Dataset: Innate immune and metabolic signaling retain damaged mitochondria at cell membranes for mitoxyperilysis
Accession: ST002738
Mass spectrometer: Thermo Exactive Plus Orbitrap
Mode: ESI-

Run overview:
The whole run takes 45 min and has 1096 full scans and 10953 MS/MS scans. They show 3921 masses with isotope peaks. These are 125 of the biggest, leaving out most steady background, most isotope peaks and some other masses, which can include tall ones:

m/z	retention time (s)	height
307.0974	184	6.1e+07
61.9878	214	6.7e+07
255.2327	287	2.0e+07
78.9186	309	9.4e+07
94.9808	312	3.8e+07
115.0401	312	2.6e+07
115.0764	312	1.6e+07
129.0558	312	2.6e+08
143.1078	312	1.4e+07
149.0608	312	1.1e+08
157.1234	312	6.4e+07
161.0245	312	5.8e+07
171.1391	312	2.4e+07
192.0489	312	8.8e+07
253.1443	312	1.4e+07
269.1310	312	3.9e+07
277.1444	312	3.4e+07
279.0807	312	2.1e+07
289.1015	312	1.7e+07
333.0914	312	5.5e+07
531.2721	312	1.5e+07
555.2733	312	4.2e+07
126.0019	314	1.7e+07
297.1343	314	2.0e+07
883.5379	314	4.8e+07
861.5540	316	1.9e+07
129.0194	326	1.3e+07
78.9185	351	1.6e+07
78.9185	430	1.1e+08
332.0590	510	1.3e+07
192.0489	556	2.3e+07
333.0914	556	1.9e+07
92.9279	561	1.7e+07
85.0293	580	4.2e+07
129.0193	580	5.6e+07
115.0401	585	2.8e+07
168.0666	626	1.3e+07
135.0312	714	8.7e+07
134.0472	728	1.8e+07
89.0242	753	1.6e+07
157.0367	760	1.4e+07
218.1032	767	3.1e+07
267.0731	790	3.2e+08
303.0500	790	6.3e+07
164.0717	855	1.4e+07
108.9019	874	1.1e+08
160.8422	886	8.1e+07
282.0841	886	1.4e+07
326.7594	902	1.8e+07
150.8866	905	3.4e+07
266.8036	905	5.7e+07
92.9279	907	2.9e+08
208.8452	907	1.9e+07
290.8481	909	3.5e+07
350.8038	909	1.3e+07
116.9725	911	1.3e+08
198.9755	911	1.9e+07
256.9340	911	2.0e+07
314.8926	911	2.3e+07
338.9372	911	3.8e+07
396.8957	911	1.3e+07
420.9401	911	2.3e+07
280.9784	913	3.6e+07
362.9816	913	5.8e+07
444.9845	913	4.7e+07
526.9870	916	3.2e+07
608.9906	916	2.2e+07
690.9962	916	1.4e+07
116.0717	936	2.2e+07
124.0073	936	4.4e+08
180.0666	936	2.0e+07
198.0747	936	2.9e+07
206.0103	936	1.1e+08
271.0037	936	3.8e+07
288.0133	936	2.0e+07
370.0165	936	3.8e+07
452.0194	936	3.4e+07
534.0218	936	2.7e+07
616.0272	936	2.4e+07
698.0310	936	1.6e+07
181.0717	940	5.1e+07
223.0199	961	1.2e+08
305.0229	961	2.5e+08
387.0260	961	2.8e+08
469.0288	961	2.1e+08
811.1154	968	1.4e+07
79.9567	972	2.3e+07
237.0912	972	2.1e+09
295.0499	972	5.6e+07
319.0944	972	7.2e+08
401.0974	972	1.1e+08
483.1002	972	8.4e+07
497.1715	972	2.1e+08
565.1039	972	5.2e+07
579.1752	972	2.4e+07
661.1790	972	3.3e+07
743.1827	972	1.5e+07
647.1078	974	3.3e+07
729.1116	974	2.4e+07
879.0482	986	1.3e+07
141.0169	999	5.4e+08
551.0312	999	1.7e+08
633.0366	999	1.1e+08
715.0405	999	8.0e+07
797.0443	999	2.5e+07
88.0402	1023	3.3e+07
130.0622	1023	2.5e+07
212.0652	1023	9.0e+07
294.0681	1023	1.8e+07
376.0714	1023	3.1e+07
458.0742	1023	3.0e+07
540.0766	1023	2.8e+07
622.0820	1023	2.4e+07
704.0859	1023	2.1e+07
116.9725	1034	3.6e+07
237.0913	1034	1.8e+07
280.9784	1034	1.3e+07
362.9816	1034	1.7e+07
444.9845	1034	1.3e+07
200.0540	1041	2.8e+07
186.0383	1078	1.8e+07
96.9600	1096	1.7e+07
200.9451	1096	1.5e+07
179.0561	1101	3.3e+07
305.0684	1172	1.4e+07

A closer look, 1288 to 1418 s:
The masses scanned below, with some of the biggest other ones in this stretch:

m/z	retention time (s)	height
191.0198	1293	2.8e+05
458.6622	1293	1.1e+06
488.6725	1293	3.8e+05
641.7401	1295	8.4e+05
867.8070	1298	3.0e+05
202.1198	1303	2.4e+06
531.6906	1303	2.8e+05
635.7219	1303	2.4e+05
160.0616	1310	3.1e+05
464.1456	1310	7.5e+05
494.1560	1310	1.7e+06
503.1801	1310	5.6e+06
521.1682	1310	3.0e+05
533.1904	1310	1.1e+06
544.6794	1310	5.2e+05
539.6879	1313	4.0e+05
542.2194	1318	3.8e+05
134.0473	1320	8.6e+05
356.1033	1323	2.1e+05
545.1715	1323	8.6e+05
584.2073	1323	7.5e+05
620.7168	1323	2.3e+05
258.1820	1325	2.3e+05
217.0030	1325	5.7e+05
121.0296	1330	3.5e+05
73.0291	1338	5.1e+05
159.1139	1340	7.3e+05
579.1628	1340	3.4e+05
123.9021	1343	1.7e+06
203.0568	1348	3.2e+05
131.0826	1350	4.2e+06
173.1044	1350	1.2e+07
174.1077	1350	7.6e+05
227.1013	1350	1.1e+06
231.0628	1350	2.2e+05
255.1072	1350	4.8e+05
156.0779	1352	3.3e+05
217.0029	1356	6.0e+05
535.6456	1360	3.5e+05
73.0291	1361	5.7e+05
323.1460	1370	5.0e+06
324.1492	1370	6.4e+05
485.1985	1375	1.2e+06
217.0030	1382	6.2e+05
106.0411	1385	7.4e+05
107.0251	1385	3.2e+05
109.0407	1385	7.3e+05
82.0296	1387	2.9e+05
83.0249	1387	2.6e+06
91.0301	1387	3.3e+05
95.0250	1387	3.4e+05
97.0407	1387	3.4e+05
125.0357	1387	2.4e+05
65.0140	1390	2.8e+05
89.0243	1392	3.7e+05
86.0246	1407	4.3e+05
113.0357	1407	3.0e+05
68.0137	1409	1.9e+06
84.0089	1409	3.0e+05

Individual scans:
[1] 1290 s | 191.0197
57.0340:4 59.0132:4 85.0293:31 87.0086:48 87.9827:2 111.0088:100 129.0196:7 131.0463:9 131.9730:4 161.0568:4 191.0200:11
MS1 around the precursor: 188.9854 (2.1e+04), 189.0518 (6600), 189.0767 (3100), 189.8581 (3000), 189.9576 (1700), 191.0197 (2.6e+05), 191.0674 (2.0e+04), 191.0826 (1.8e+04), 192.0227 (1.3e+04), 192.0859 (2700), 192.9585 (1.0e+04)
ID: Citric acid, C6H8O7, [M-H]-, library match (level 2). SMILES O=C(O)CC(O)(CC(=O)O)C(=O)O.
Assigned peaks: 191.0200 = C6H7O7- (precursor); 129.0196 = C5H5O4- (loss of CH2O3); 111.0088 = C5H3O3- (loss of CH4O4); 87.0086 = C3H3O3-; 85.0293 = C4H5O2-; 57.0340 = C3H5O-

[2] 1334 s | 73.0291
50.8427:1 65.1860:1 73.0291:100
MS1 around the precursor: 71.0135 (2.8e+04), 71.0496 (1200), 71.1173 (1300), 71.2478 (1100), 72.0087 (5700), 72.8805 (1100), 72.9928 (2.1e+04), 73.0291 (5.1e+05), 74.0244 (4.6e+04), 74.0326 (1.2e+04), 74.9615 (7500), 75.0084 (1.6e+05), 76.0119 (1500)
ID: Composition C3H5O2-; not identified further. May be an in-source fragment.

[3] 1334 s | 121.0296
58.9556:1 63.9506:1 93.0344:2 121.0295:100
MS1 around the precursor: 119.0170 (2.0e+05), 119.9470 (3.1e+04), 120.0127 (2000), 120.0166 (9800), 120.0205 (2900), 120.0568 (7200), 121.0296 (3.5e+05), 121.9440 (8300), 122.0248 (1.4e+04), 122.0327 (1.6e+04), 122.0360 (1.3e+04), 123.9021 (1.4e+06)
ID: C7H5O2-; most likely C7H6O2 as [M-H]-. No structure assigned.

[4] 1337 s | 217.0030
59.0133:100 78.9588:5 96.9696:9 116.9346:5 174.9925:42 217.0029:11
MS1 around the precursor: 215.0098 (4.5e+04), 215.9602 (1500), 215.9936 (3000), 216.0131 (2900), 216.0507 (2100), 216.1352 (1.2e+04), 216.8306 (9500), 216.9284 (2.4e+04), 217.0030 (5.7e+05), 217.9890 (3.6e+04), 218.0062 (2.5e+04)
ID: Formula candidates: C4H11O6P2- 0.54. The first would be C4H12O6P2 as [M-H]-. If C4H11O6P2-: fragment formulas: 174.9925 C2H9O5P2-, 78.9588 O3P-, 59.0133 C2H3O2-. Neutral losses: C2H2O to 174.9925.

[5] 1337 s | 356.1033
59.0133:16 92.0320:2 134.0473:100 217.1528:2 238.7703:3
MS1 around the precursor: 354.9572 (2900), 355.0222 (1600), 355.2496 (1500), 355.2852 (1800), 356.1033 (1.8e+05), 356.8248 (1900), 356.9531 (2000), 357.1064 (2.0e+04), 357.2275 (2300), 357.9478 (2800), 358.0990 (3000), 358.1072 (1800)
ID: Tentative composition C13H18N5O5S-. (p = 0.66).
Assigned peaks: 134.0473 = C5H4N5-; 59.0133 = C2H3O2-

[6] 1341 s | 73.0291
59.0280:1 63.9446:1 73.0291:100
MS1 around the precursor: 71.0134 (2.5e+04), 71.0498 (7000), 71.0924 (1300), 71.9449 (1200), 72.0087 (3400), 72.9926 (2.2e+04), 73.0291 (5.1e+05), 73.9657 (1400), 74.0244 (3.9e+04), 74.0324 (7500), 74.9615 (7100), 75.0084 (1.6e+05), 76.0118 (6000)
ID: Composition C3H5O2-; not identified further. May be an in-source fragment.

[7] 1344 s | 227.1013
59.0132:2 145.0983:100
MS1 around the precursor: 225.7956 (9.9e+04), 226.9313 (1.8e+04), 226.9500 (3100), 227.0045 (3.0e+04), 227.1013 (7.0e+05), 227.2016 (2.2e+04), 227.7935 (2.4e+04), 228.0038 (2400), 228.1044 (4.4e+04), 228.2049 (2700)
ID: Tentative composition C8H16N2NaO4-. This ion alone may not settle the call. (p = 0.86).
Assigned peaks: 145.0983 = C6H13N2O2- (loss of C2H3NaO2)

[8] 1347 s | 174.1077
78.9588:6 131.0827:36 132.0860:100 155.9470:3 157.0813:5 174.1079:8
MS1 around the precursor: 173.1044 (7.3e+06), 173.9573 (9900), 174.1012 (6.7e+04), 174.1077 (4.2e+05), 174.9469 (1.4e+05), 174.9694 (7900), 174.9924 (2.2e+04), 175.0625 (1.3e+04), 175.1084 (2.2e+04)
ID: Composition C6H13N4O2-; not identified further. The selected precursor is its M+1 isotope peak.

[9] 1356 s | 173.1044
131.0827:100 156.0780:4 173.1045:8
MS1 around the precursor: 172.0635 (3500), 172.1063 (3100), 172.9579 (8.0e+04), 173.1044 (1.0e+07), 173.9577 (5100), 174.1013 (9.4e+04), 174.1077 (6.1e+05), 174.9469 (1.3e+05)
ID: Best structure, with high confidence: Arginine, NC(N)=NCCCC(N)C(=O)O (C6H14N4O2, [M-H]-). (p = 0.92).
Chance of each structure for C6H14N4O2 [M-H]-: Arginine, NC(N)=NCCCC(N)C(=O)O: 0.92; other: 0.08
Assigned peaks: 173.1045 = C6H13N4O2- (precursor); 156.0780 = C6H10N3O2- (loss of NH3); 131.0827 = C5H11N2O2- (loss of CH2N2)

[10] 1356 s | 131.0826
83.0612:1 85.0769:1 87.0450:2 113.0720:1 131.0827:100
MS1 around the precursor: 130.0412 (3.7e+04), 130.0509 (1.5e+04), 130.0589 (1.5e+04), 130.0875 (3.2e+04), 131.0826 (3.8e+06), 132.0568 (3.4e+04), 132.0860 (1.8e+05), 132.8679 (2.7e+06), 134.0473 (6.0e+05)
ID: Elutes with scan 9, whose fragments include this mass, so it may be a piece formed before the scan. Going by this scan only: Composition C5H11N2O2-; not identified further. (p = 1.00).
Assigned peaks: 131.0827 = C5H11N2O2- (precursor); 113.0720 = C5H9N2O- (loss of H2O); 87.0450 = C4H7O2- (loss of CH4N2); 85.0769 = C4H9N2- (loss of CH2O2); 83.0612 = C4H7N2- (loss of CH4O2)

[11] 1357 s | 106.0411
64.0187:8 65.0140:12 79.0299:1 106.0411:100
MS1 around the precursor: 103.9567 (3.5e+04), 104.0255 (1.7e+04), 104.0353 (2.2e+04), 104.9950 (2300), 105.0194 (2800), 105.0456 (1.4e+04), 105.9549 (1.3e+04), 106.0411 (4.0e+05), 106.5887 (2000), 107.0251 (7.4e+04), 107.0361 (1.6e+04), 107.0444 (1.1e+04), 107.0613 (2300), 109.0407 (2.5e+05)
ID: C5H4N3-; most likely C5H5N3 as [M-H]-. No structure assigned. (p = 0.98).
Chance of each structure for C5H5N3 [M-H]-: 2-(1-aminoethylidene)propanedinitrile, CC(N)=C(C#N)C#N: 0.06; CC(CC#N)=NC#N (in silico): 0.05; other: 0.89
Assigned peaks: 106.0411 = C5H4N3- (precursor); 79.0299 = C4H3N2- (loss of HCN); 65.0140 = C3HN2- (loss of C2H3N); 64.0187 = C4H2N- (loss of CH2N2)

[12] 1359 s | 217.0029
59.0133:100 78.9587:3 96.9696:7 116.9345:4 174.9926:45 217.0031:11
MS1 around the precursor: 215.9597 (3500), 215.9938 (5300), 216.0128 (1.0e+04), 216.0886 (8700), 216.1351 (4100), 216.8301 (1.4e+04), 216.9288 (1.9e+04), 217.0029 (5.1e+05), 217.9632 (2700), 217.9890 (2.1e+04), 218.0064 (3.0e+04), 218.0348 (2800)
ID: Formula candidates: C4H11O6P2- 0.48. Neutral losses: C2H2O to 174.9926. By mass alone: 59.0133 C2H3O2-.

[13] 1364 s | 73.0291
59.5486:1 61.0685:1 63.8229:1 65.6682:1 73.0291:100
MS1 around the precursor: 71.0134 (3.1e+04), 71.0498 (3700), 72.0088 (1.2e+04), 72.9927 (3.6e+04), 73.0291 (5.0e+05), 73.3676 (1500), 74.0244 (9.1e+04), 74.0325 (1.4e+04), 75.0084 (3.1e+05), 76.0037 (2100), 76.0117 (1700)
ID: Composition C3H5O2-; not identified further. May be an in-source fragment.

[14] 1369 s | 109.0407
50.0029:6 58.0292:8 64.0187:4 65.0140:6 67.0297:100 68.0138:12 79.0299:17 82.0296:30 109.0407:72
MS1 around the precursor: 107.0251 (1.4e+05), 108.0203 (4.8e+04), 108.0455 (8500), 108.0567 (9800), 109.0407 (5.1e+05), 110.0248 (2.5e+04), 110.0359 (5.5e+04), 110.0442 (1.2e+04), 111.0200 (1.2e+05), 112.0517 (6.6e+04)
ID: C5H5N2O-; most likely C5H6N2O as [M-H]-. No structure assigned. (p = 0.97).
Chance of each structure for C5H6N2O [M-H]-: N-[(Z)-2-cyanoethenyl]acetamide, CC(=O)NC=CC#N: 0.50; N-(1-cyanoethenyl)acetamide, C=C(C#N)NC(C)=O: 0.12; 1-Acetylimidazole, CC(=O)n1ccnc1: 0.04; other: 0.34
Assigned peaks: 109.0407 = C5H5N2O- (precursor); 82.0296 = C4H4NO- (loss of HCN); 79.0299 = C4H3N2- (loss of CH2O); 68.0138 = C3H2NO- (loss of C2H3N); 67.0297 = C3H3N2- (loss of C2H2O); 65.0140 = C3HN2- (loss of C2H4O); 64.0187 = C4H2N- (loss of CH3NO); 50.0029 = C3N- (loss of C2H5NO)

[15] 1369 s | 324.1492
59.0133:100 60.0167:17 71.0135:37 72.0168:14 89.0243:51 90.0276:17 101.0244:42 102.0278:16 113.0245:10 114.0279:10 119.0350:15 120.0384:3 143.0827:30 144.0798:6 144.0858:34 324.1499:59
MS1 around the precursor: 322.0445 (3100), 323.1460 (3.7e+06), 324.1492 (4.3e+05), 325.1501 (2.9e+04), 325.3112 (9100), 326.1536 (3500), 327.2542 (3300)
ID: Tentatively 5-(beta-galactosyloxy)-lysine, NCC(CCC(N)C(=O)O)OC1OC(CO)C(O)C(O)C1O or a related isomer (C12H24N2O8, [M-H]-). The selected precursor is its M+1 isotope peak. (p = 0.53)

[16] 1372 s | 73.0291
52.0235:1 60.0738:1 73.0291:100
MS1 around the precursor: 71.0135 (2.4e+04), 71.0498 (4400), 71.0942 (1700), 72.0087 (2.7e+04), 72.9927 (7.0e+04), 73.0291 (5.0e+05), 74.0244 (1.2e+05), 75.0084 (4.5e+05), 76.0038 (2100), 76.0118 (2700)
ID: Composition C3H5O2-; not identified further. May be an in-source fragment.

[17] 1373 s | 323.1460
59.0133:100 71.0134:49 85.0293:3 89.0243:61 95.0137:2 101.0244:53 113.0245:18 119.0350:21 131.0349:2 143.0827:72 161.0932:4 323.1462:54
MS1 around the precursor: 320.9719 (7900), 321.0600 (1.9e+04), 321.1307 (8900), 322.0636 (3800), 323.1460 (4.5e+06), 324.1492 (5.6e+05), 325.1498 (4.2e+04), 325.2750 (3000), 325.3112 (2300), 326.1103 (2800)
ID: Composition C12H23N2O8-; not identified further. (p = 0.99).
Assigned peaks: 323.1462 = C12H23N2O8- (precursor); 143.0827 = C6H11N2O2-; 119.0350 = C4H7O4-; 113.0245 = C5H5O3-; 101.0244 = C4H5O3-; 89.0243 = C3H5O3-; 71.0134 = C3H3O2-; 59.0133 = C2H3O2-

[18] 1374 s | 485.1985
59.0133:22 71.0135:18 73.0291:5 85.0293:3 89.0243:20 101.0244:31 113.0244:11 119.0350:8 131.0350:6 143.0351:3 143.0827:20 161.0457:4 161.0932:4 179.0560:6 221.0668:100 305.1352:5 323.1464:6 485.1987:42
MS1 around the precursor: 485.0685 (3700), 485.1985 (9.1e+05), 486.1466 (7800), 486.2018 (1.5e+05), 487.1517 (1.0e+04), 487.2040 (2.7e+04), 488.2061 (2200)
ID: Tentatively Glucosylgalactosyl hydroxylysine, NCC(CCC(N)C(=O)O)OC1OC(CO)C(O)C(O)C1OC1OC(CO)C(O)C(O)C1O or a related isomer (C18H34N2O13, [M-H]-). (p = 0.54).
Chance of each structure for C18H34N2O13 [M-H]-: Glucosylgalactosyl hydroxylysine, NCC(CCC(N)C(=O)O)OC1OC(CO)C(O)C(O)C1OC1OC(CO)C(O)C(O)C1O: 0.35; 3''-deamino-3''-hydroxykanamycin X, NC1CC(N)C(OC2OC(CO)C(O)C(O)C2O)C(O)C1OC1OC(CO)C(O)C(O)C1O: 0.07; other: 0.58
Assigned peaks: 485.1987 = C18H33N2O13- (precursor); 323.1464 = C12H23N2O8-; 305.1352 = C12H21N2O7-; 221.0668 = C8H13O7-; 179.0560 = C6H11O6-; 143.0827 = C6H11N2O2-; 131.0350 = C5H7O4-; 119.0350 = C4H7O4-; 113.0244 = C5H5O3-; 101.0244 = C4H5O3-; 89.0243 = C3H5O3-; 73.0291 = C3H5O2-; 71.0135 = C3H3O2-; 59.0133 = C2H3O2-

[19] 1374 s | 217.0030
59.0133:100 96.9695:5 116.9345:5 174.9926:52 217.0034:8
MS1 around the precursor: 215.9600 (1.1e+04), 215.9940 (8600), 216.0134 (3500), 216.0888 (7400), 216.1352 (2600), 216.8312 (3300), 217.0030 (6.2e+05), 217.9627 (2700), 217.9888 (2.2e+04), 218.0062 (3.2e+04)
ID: Formula candidates: C4H11O6P2- 0.47. Neutral losses: C2H2O to 174.9926. By mass alone: 59.0133 C2H3O2-.

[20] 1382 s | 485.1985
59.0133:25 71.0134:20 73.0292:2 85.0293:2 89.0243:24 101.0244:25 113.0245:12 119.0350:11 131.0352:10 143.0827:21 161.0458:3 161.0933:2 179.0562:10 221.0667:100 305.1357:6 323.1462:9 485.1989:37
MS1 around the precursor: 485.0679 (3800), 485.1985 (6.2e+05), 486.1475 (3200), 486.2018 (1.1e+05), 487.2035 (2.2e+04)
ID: Tentatively Glucosylgalactosyl hydroxylysine, NCC(CCC(N)C(=O)O)OC1OC(CO)C(O)C(O)C1OC1OC(CO)C(O)C(O)C1O or a related isomer (C18H34N2O13, [M-H]-). (p = 0.54).
Chance of each structure for C18H34N2O13 [M-H]-: Glucosylgalactosyl hydroxylysine, NCC(CCC(N)C(=O)O)OC1OC(CO)C(O)C(O)C1OC1OC(CO)C(O)C(O)C1O: 0.35; 3''-deamino-3''-hydroxykanamycin X, NC1CC(N)C(OC2OC(CO)C(O)C(O)C2O)C(O)C1OC1OC(CO)C(O)C(O)C1O: 0.07; other: 0.58
Assigned peaks: 485.1989 = C18H33N2O13- (precursor); 323.1462 = C12H23N2O8-; 305.1357 = C12H21N2O7-; 221.0667 = C8H13O7-; 179.0562 = C6H11O6-; 143.0827 = C6H11N2O2-; 131.0352 = C5H7O4-; 119.0350 = C4H7O4-; 113.0245 = C5H5O3-; 101.0244 = C4H5O3-; 89.0243 = C3H5O3-; 71.0134 = C3H3O2-; 59.0133 = C2H3O2-

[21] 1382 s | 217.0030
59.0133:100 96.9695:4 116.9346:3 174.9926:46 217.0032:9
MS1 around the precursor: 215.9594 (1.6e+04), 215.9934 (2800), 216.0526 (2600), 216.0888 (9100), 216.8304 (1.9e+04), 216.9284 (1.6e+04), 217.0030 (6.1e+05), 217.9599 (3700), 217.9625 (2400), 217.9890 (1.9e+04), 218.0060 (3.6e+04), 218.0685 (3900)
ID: Formula candidates: C4H11O6P2- 0.29. Neutral losses: C2H2O to 174.9926. By mass alone: 59.0133 C2H3O2-.

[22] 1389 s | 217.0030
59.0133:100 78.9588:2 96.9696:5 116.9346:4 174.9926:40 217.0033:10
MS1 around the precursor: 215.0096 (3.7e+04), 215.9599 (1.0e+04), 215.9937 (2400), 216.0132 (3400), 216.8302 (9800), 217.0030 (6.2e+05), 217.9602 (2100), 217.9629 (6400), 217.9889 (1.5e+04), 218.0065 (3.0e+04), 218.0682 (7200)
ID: Formula candidates: C4H11O6P2- 0.41. Neutral losses: C2H2O to 174.9926. By mass alone: 59.0133 C2H3O2-.

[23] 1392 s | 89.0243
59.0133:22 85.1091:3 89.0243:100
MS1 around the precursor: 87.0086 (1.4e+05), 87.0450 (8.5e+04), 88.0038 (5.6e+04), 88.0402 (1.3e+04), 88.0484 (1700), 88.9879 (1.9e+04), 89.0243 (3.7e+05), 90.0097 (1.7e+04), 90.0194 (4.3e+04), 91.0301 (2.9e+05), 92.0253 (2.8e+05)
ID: C3H5O3-; most likely C3H6O3 as [M-H]-. No structure assigned. A better scan would help confirm this. (p = 0.84).
Assigned peaks: 89.0243 = C3H5O3- (precursor); 59.0133 = C2H3O2- (loss of CH2O)

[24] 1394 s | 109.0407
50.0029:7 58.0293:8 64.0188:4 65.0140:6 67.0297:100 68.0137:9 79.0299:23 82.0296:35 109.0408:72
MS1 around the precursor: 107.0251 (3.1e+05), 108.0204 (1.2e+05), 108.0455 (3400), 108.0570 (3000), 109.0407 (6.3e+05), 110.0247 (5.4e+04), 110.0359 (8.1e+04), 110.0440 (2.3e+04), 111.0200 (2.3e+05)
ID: C5H5N2O-; most likely C5H6N2O as [M-H]-. No structure assigned. (p = 0.97).
Chance of each structure for C5H6N2O [M-H]-: N-[(Z)-2-cyanoethenyl]acetamide, CC(=O)NC=CC#N: 0.50; N-(1-cyanoethenyl)acetamide, C=C(C#N)NC(C)=O: 0.12; 1-Acetylimidazole, CC(=O)n1ccnc1: 0.04; other: 0.34
Assigned peaks: 109.0408 = C5H5N2O- (precursor); 82.0296 = C4H4NO- (loss of HCN); 79.0299 = C4H3N2- (loss of CH2O); 68.0137 = C3H2NO- (loss of C2H3N); 67.0297 = C3H3N2- (loss of C2H2O); 65.0140 = C3HN2- (loss of C2H4O); 64.0188 = C4H2N- (loss of CH3NO); 50.0029 = C3N- (loss of C2H5NO)

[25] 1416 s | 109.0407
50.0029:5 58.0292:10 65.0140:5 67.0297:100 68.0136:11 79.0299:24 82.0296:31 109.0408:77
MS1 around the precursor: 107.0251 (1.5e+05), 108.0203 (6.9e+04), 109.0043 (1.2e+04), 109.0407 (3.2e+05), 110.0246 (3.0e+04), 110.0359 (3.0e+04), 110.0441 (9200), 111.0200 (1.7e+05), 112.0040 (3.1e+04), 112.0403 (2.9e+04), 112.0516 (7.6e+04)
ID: C5H5N2O-; most likely C5H6N2O as [M-H]-. No structure assigned. A better scan would help confirm this. (p = 0.93).
Chance of each structure for C5H6N2O [M-H]-: N-[(Z)-2-cyanoethenyl]acetamide, CC(=O)NC=CC#N: 0.45; N-(1-cyanoethenyl)acetamide, C=C(C#N)NC(C)=O: 0.11; 1-Acetylimidazole, CC(=O)n1ccnc1: 0.03; other: 0.41
Assigned peaks: 109.0408 = C5H5N2O- (precursor); 82.0296 = C4H4NO- (loss of HCN); 79.0299 = C4H3N2- (loss of CH2O); 68.0136 = C3H2NO- (loss of C2H3N); 67.0297 = C3H3N2- (loss of C2H2O); 65.0140 = C3HN2- (loss of C2H4O); 50.0029 = C3N- (loss of C2H5NO)

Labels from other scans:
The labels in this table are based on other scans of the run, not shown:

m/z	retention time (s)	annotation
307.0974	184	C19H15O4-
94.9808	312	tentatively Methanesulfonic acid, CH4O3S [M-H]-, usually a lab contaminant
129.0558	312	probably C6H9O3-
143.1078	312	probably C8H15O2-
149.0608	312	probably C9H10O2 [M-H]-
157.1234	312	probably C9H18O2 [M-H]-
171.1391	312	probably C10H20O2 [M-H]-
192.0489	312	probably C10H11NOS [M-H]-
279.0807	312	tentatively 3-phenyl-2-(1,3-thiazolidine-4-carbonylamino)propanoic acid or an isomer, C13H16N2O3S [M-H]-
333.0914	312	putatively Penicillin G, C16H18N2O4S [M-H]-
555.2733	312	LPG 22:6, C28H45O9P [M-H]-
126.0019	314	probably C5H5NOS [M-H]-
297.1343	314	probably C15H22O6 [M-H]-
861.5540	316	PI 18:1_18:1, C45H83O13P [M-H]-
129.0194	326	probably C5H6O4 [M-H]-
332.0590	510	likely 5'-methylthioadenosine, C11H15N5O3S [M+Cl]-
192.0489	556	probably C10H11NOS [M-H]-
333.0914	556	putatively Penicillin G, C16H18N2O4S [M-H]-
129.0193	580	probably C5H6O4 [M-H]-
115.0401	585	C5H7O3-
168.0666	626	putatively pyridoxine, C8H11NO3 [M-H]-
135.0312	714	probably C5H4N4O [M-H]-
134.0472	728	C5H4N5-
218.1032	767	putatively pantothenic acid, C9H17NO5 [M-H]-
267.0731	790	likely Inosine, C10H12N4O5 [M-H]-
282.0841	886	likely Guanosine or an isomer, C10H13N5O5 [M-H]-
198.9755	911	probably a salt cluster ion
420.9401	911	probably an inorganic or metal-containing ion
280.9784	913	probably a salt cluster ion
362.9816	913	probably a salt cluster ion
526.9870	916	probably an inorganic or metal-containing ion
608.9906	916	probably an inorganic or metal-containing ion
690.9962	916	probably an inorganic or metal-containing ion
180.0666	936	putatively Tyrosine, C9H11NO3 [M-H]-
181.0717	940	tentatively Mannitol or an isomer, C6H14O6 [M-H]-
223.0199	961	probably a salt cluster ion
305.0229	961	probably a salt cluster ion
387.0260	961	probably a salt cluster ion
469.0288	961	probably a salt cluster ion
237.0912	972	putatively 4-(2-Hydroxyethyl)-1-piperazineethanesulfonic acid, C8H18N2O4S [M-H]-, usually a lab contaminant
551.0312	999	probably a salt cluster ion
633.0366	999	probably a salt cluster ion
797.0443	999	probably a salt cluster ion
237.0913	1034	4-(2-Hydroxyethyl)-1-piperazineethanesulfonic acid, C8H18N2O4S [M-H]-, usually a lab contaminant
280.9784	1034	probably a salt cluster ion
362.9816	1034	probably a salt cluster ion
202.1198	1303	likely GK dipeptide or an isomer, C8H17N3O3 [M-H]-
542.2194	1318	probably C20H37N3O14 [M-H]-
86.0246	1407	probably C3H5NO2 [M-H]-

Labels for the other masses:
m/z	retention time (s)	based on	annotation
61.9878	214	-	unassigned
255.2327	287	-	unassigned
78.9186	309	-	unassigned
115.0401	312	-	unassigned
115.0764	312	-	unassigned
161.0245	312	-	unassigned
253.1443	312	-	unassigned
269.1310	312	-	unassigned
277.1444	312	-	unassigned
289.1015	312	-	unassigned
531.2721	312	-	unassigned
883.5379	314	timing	probably [M+Na-2H]- of the molecule that gives 861.5540 (PI 18:1_18:1)
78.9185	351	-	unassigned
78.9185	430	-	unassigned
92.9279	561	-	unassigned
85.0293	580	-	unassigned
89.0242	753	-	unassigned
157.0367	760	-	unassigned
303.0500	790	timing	probably [M+Cl]- of the molecule that gives 267.0731 (likely Inosine)
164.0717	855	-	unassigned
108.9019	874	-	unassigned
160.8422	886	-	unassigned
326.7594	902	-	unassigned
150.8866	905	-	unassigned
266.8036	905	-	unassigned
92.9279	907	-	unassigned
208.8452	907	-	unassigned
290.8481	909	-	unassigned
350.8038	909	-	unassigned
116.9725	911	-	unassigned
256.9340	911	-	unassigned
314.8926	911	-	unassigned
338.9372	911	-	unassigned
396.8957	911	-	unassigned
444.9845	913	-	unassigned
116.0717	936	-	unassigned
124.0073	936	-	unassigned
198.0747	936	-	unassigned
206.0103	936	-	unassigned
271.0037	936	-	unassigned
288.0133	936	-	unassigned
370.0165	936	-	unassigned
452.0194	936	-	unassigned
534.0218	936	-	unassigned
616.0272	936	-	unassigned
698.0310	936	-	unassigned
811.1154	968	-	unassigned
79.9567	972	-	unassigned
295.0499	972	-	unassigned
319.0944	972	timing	probably [M-H+CH3COONa]- of the molecule that gives 237.0912 (C8H18N2O4S), usually a lab contaminant
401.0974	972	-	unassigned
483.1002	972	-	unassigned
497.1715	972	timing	probably [2M+Na-2H]- of the molecule that gives 237.0912 (C8H18N2O4S), usually a lab contaminant
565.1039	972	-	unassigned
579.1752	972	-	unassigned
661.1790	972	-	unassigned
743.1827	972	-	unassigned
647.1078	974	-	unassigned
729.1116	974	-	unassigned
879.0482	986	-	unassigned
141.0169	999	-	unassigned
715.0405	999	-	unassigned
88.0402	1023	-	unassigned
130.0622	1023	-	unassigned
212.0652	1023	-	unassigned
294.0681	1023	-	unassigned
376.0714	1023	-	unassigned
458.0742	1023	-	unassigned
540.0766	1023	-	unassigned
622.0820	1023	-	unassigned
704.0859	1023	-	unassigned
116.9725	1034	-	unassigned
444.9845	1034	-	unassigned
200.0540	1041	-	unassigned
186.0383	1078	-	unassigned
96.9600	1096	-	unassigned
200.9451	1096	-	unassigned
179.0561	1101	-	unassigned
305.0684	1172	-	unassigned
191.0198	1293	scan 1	putatively Citric acid, C6H8O7 [M-H]-
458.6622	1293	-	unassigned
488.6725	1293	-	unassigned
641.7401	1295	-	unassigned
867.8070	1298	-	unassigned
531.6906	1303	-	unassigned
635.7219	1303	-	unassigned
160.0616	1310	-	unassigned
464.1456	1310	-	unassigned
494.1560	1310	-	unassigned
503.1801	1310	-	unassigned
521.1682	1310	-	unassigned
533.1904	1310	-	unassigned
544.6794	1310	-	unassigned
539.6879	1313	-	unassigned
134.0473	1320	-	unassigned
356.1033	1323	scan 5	tentatively C13H18N5O5S-
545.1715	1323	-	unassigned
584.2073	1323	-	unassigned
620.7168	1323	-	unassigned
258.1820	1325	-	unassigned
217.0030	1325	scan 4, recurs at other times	unassigned (perhaps background, or a peak's tail)
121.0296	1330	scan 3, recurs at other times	probably C7H6O2 [M-H]- (perhaps background, or a peak's tail)
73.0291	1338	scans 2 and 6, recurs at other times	probably C3H5O2- (perhaps background, or a peak's tail)
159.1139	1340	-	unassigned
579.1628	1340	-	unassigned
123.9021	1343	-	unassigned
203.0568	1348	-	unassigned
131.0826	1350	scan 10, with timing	C5H11N2O2-, probably an in-source fragment of the molecule that gives 173.1044 (Arginine)
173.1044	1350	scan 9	Arginine, C6H14N4O2 [M-H]-
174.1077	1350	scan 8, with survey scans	probably an isotope peak of 173.1044
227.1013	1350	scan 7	tentatively C8H16N2NaO4-
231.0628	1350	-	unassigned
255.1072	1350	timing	probably [M-H+CH3COONa]- of the molecule that gives 173.1044 (Arginine)
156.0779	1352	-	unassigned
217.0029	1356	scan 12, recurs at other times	unassigned (perhaps background, or a peak's tail)
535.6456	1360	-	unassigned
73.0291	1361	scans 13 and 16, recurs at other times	probably C3H5O2- (perhaps background, or a peak's tail)
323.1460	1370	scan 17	C12H23N2O8-
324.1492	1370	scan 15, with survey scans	probably an isotope peak of 323.1460
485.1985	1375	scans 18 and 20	tentatively Glucosylgalactosyl hydroxylysine or an isomer, C18H34N2O13 [M-H]-
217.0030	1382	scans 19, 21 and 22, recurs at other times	unassigned (perhaps background, or a peak's tail)
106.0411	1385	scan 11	probably C5H5N3 [M-H]-
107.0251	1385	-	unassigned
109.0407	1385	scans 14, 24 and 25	probably C5H6N2O [M-H]-
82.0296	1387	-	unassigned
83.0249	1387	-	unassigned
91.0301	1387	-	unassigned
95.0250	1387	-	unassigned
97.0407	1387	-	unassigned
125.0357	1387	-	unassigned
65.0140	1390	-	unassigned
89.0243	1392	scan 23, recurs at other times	probably C3H6O3 [M-H]- (perhaps background, or a peak's tail)
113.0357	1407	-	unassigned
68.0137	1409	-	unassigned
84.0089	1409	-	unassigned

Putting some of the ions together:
- At 316 s, 2 masses probably come from one molecule, PI 18:1_18:1 (C45H83O13P): 861.5540 [M-H]- and 883.5379 [M+Na-2H]-.
- At 790 s, 2 masses probably come from one molecule, likely Inosine (C10H12N4O5): 267.0731 [M-H]- and 303.0500 [M+Cl]-.
- At 972 s, 3 masses probably come from one molecule, putatively 4-(2-Hydroxyethyl)-1-piperazineethanesulfonic acid (C8H18N2O4S), usually a lab contaminant: 237.0912 [M-H]-, 319.0944 [M-H+CH3COONa]- and 497.1715 [2M+Na-2H]-.
- At 1350 s, 3 masses probably come from one molecule, Arginine (C6H14N4O2): 173.1044 [M-H]-, 255.1072 [M-H+CH3COONa]- and 131.0826 fragment.